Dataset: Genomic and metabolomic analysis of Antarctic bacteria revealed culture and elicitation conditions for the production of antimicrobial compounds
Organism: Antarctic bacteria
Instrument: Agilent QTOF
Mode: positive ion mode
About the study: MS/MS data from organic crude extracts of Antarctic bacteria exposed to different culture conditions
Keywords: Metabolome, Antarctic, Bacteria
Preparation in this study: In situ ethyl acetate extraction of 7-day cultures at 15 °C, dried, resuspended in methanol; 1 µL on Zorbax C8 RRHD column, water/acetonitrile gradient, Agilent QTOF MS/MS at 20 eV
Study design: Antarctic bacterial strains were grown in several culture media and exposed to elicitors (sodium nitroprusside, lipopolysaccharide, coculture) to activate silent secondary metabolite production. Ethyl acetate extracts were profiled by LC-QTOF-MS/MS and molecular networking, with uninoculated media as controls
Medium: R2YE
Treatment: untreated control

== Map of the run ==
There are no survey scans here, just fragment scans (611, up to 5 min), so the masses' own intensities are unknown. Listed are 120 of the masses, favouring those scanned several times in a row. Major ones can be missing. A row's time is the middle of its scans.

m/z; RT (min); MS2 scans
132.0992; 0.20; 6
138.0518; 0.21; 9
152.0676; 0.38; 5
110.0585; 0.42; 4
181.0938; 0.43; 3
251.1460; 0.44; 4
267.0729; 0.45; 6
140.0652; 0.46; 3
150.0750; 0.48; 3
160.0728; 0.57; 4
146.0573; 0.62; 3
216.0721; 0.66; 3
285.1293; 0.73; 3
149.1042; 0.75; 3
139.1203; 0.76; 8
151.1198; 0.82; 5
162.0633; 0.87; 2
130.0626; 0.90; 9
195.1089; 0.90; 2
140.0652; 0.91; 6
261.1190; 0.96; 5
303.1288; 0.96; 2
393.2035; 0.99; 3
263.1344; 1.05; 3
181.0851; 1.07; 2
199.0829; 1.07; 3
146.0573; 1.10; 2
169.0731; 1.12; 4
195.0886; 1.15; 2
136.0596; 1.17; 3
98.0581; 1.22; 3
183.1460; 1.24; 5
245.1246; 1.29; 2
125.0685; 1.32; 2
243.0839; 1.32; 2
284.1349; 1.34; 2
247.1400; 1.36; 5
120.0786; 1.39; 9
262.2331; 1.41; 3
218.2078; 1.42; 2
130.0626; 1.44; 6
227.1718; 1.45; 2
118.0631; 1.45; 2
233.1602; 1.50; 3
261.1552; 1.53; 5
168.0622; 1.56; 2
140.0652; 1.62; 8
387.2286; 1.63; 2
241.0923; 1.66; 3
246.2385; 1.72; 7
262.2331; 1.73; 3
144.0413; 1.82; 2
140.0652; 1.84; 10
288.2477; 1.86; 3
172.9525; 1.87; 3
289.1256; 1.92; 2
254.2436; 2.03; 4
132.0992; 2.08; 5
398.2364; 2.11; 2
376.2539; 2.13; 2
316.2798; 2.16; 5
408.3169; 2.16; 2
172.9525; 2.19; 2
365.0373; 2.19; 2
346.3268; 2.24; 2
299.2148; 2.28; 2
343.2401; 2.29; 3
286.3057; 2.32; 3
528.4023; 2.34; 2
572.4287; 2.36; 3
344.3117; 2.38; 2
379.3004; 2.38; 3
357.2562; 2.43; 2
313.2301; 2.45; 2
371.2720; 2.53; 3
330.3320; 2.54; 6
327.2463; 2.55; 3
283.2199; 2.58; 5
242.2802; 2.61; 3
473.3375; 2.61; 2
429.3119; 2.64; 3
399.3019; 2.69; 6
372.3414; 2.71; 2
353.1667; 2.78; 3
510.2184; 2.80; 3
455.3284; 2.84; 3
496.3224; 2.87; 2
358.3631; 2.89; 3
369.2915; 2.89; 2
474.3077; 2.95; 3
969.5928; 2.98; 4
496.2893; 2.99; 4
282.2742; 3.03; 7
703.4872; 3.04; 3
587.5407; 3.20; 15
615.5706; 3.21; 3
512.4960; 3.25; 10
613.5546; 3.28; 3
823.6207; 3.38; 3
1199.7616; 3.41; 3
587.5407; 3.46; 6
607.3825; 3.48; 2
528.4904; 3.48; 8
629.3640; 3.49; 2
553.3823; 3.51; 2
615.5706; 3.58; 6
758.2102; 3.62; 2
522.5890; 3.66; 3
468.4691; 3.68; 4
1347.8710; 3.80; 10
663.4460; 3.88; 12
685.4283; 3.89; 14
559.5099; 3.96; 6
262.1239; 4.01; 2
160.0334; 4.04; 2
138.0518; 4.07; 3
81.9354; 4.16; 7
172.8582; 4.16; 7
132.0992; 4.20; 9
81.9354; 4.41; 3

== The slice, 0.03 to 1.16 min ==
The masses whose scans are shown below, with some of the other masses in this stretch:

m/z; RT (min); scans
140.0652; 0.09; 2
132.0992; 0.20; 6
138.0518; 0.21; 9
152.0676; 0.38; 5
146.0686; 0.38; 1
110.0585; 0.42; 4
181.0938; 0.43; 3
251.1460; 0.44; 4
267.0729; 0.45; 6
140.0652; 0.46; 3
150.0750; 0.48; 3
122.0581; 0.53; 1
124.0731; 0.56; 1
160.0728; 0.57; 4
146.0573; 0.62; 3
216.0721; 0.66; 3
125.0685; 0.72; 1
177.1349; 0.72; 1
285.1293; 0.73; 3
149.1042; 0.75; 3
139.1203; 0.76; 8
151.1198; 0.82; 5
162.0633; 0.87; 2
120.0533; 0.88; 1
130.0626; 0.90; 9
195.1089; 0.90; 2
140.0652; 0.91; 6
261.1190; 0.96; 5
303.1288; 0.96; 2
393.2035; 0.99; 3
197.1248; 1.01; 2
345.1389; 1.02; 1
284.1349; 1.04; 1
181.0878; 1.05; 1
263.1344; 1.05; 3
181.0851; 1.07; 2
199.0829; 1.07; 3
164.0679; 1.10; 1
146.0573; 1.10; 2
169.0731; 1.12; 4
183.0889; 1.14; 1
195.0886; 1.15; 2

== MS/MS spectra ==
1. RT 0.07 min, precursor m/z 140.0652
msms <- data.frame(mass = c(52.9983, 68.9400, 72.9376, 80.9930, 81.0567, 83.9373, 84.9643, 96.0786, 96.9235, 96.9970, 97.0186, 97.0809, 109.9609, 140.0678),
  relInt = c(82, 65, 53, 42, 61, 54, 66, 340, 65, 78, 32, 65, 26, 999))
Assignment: Neutral losses: C3H9N to 80.9930.

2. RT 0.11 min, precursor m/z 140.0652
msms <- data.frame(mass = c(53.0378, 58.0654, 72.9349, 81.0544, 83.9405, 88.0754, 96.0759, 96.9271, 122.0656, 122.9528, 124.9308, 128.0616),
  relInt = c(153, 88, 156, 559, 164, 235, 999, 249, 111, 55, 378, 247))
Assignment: Neutral losses: CO2 to 96.0759.

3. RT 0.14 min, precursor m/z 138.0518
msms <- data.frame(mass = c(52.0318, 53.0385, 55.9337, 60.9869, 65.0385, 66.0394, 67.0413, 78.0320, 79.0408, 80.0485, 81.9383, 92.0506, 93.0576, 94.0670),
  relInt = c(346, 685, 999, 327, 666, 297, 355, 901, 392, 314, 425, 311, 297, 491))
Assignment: Best ion formula, uncertain: C5H9NNaO2+. A better scan would help confirm this. Estimated probability 0.69.
Annotated peaks: m/z 53.0385 C4H5+; m/z 65.0385 C5H5+; m/z 78.0320 C3H5NNa+; m/z 80.0485 C5H6N+

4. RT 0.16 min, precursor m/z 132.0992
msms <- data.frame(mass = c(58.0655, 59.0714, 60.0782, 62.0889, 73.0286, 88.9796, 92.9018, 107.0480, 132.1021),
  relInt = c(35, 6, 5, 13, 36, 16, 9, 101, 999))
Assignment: Low-mass fragments fit 58.0655 C3H8N+.

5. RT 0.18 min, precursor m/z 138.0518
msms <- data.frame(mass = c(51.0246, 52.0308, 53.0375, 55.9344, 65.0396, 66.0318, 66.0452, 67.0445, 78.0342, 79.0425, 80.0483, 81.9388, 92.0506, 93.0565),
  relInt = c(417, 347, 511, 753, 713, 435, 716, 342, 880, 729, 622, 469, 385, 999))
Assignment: Best ion formula, uncertain: C5H9NNaO2+. A better scan would help confirm this. Estimated probability 0.69.
Annotated peaks: m/z 65.0396 C5H5+; m/z 66.0318 C2H5NNa+; m/z 78.0342 C5H4N+

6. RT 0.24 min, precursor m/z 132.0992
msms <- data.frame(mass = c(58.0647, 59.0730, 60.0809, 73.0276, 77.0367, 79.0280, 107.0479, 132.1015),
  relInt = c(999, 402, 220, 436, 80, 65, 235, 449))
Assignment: Low-mass fragments fit 73.0276 C3H5O2+, 60.0809 C3H10N+, 58.0647 C3H8N+.

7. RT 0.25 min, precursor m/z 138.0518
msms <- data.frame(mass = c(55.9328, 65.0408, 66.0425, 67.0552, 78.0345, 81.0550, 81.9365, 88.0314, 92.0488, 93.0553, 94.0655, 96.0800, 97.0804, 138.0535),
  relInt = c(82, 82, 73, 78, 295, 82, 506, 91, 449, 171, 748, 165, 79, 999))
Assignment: Best ion formula, uncertain: C5H9NNaO2+. A better scan would help confirm this.

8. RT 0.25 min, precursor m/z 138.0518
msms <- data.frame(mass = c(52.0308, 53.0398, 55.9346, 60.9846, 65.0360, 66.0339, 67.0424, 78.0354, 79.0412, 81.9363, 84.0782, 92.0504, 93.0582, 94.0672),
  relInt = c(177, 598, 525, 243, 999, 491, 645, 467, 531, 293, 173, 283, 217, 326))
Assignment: Best ion formula, uncertain: C5H9NNaO2+. A better scan would help confirm this. Estimated probability 0.69.
Annotated peaks: m/z 53.0398 C4H5+; m/z 66.0339 C4H4N+

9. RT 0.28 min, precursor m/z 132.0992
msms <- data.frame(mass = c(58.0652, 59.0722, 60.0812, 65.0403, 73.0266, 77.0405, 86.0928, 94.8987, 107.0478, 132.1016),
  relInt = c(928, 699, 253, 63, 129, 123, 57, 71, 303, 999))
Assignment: Neutral losses: C3H9N to 73.0266. Low-mass fragments fit 73.0266 C3H5O2+, 60.0812 C3H10N+, 58.0652 C3H8N+.

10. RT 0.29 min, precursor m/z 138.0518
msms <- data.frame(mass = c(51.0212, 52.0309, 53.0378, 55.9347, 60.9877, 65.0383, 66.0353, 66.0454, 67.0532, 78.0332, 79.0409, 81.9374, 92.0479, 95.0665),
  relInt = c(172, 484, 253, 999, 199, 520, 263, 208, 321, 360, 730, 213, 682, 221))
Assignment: Best ion formula, uncertain: C5H9NNaO2+. A better scan would help confirm this. Estimated probability 0.69.
Annotated peaks: m/z 53.0378 C4H5+; m/z 65.0383 C5H5+; m/z 78.0332 C5H4N+; m/z 92.0479 C4H7NNa+

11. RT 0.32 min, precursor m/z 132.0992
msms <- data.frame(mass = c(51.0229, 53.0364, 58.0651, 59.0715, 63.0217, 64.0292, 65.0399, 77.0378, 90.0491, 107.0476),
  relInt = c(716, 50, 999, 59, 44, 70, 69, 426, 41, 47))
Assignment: Likely formula C6H13NO2 ([M+H]+, ion C6H14NO2+). Estimated probability 0.86.
Structure candidates for C6H13NO2 [M+H]+, most likely first: Alanine betaine, CC(C(=O)[O-])[N+](C)(C)C, p=0.10; not listed, p=0.90
Annotated peaks: m/z 51.0229 C4H3+; m/z 58.0651 C3H8N+; m/z 63.0217 C5H3+; m/z 65.0399 C5H5+

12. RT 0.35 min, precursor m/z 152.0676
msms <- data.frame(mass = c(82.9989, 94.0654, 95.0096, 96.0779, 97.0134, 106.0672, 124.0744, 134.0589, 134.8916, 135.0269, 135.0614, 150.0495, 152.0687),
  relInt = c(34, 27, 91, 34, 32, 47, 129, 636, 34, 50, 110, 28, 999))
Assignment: Best ion formula, uncertain: C6H11NNaO2+. A better scan would help confirm this.

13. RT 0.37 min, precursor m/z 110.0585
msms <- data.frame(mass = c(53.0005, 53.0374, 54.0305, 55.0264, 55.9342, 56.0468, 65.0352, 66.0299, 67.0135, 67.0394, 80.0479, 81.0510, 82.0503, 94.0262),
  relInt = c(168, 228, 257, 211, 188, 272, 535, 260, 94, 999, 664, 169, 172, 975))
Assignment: Ion formula C6H8NO+; adduct and structure open. A better scan would help confirm this. Some main peaks are unassigned, so the spectrum may be mixed.

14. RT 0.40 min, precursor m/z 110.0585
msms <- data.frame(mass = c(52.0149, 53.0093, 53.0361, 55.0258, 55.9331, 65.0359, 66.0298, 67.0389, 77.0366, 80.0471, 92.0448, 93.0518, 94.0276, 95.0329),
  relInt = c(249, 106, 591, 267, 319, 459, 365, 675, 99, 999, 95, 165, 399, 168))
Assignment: Ion formula C6H8NO+; adduct and structure open. A better scan would help confirm this. Some main peaks are unassigned, so the spectrum may be mixed.

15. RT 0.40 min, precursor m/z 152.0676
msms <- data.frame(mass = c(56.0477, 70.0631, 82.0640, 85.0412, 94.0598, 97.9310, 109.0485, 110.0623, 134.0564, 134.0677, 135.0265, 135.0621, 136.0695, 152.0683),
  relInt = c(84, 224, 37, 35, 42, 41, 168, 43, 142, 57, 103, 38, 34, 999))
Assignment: Best ion formula, uncertain: C6H11NNaO2+. A better scan would help confirm this.

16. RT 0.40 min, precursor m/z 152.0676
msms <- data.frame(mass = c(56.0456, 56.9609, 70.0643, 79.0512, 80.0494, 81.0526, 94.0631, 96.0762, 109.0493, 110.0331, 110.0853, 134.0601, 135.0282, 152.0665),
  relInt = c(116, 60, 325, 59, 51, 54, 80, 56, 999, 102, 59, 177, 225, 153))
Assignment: Likely formula C6H11NO2 ([M+Na]+, ion C6H11NNaO2+). A better scan would help confirm this. Estimated probability 0.72.
Annotated peaks: m/z 70.0643 C4H8N+; m/z 80.0494 C5H6N+; m/z 94.0631 C4H9NNa+; m/z 152.0665 C6H11NNaO2+ (precursor)

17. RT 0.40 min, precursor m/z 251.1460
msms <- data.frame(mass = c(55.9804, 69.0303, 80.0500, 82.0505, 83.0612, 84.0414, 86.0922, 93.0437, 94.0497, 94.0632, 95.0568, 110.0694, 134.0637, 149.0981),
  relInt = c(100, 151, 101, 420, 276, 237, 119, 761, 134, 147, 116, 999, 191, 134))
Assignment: Low-mass fragments fit 80.0500 C5H6N+.

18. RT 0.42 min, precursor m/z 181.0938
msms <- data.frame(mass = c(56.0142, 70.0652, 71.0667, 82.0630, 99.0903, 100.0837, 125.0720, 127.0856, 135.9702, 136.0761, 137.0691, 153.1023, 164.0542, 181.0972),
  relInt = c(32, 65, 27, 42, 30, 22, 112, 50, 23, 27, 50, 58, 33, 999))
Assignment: Low-mass fragments fit 99.0903 C5H11N2+, 70.0652 C4H8N+. Often a marker: 70.0652 (proline immonium); isomers are possible.

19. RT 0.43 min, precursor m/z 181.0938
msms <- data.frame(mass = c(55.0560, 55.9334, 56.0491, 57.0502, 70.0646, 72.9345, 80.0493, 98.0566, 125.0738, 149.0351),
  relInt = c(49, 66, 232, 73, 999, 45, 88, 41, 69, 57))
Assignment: Low-mass fragments fit 70.0646 C4H8N+, 56.0491 C3H6N+. Often a marker: 70.0646 (proline immonium); isomers are possible.

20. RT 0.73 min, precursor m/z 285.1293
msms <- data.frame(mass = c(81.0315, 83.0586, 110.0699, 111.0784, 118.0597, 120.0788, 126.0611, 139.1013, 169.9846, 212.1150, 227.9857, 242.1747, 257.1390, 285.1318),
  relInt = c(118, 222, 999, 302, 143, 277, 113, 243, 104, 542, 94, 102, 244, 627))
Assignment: Not annotated.

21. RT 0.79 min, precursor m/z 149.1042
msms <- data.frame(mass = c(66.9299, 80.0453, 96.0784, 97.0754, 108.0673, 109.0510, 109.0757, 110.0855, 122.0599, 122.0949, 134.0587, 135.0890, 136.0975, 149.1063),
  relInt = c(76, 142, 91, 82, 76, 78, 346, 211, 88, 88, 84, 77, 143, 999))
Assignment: No annotation.

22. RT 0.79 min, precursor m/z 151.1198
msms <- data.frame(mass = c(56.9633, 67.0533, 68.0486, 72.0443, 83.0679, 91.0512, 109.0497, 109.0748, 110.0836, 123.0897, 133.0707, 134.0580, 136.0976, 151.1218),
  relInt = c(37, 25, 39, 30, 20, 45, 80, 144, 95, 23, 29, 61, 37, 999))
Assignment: Neutral losses: C2H4 to 123.0897.

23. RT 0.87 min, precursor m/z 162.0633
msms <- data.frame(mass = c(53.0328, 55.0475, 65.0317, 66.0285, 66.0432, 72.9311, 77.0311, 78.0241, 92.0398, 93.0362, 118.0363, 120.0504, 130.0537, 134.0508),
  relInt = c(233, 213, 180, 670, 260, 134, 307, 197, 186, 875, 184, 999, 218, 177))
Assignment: No confident match or formula.

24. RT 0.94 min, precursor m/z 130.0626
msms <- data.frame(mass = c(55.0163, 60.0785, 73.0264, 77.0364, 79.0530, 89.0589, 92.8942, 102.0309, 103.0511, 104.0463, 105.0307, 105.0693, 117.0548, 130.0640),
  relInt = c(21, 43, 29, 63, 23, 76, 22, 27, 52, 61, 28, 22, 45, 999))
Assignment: Neutral losses: HCN to 103.0511, C2H4 to 102.0309. Low-mass fragments fit 89.0589 C4H9O2+, 55.0163 C3H3O+. Often a marker: 89.0589 (polyethylene glycol unit); isomers are possible.

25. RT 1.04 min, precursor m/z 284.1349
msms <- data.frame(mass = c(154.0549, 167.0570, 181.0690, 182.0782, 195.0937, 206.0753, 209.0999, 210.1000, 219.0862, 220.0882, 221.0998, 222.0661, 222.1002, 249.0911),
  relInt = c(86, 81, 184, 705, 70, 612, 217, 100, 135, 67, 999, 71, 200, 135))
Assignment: Best ion formula, uncertain: C11H18N5O4+. Some main peaks are unassigned, so the spectrum may be mixed.

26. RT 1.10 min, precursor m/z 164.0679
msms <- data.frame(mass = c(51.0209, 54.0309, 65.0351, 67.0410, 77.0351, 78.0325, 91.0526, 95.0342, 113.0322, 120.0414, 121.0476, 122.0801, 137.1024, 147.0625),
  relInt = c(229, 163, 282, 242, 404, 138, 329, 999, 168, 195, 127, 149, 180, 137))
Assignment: Best ion formula, uncertain: C7H11NNaO2+. Another ion of the same compound would help confirm this. Estimated probability 0.72.
Annotated peaks: m/z 54.0309 CH5NNa+; m/z 120.0414 C5H7NNaO+

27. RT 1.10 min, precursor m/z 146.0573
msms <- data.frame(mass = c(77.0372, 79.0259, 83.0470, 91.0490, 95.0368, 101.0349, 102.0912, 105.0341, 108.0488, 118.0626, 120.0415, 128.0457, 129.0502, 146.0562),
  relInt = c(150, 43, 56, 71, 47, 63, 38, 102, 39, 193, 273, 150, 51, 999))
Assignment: Likely formula C7H9NO ([M+Na]+, ion C7H9NNaO+). A better scan would help confirm this. Estimated probability 0.74.
Structure candidates for C7H9NO [M+Na]+, most likely first: 2-Acetyl-1-methylpyrrole, CC(=O)c1cccn1C, p=0.07; o-Anisidine, COc1ccccc1N, p=0.04; 4-Ethyl-1H-pyrrole-2-carbaldehyde, CCc1c[nH]c(C=O)c1, p=0.03; not listed, p=0.86
Annotated peaks: m/z 105.0341 C7H5O+; m/z 118.0626 C6H9NNa+; m/z 120.0415 C5H7NNaO+; m/z 128.0457 C7H7NNa+; m/z 146.0562 C7H9NNaO+ (precursor)

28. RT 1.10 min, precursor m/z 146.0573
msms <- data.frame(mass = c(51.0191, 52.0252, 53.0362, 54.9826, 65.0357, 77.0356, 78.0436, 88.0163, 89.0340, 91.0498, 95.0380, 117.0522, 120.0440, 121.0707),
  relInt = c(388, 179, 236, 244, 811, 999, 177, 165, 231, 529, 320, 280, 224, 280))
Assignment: Likely formula C7H9NO ([M+Na]+, ion C7H9NNaO+). A better scan would help confirm this. Estimated probability 0.76.
Structure candidates for C7H9NO [M+Na]+, most likely first: 2-Acetyl-1-methylpyrrole, CC(=O)c1cccn1C, p=0.07; o-Anisidine, COc1ccccc1N, p=0.04; 4-Ethyl-1H-pyrrole-2-carbaldehyde, CCc1c[nH]c(C=O)c1, p=0.03; not listed, p=0.86

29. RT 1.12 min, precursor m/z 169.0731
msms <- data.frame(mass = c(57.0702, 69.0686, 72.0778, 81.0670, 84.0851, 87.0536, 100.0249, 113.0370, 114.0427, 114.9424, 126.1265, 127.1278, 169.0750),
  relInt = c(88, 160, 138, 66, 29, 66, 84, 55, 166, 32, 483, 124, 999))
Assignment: Low-mass fragments fit 57.0702 C4H9+.

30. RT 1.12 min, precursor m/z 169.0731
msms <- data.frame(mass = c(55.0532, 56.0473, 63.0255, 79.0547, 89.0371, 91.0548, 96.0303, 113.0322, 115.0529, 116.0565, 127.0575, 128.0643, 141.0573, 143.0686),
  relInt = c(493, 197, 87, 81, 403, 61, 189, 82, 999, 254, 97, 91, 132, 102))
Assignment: Low-mass fragments fit 91.0548 C7H7+, 79.0547 C6H7+.

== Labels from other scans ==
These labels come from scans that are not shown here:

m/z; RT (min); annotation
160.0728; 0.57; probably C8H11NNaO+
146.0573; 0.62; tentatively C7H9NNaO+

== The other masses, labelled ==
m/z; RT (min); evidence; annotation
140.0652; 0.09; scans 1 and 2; no label
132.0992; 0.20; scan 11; probably C6H13NO2 [M+H]+
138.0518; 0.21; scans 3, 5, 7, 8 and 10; tentatively C5H9NNaO2+
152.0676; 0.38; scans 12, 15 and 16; probably C6H11NO2 [M+Na]+
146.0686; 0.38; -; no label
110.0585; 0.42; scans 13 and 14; probably C6H8NO+ (the spectrum may be mixed)
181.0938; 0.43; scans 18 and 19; no label
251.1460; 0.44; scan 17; no label
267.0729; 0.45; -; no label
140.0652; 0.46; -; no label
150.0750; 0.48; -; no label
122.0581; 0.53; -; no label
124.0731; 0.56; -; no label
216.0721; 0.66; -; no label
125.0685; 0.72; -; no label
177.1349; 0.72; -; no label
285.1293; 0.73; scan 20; no label
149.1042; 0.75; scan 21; no label
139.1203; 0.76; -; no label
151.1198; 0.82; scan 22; no label
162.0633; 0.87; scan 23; no label
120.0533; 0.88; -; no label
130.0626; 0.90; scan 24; no label
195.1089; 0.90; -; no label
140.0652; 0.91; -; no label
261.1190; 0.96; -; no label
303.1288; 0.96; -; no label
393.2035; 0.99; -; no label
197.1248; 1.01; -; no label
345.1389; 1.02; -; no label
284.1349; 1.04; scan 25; tentatively C11H18N5O4+ (the spectrum may be mixed)
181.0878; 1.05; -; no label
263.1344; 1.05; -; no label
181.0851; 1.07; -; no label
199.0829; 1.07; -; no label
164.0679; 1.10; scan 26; tentatively C7H11NNaO2+
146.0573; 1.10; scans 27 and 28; probably C7H9NO [M+Na]+
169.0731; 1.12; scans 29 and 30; no label
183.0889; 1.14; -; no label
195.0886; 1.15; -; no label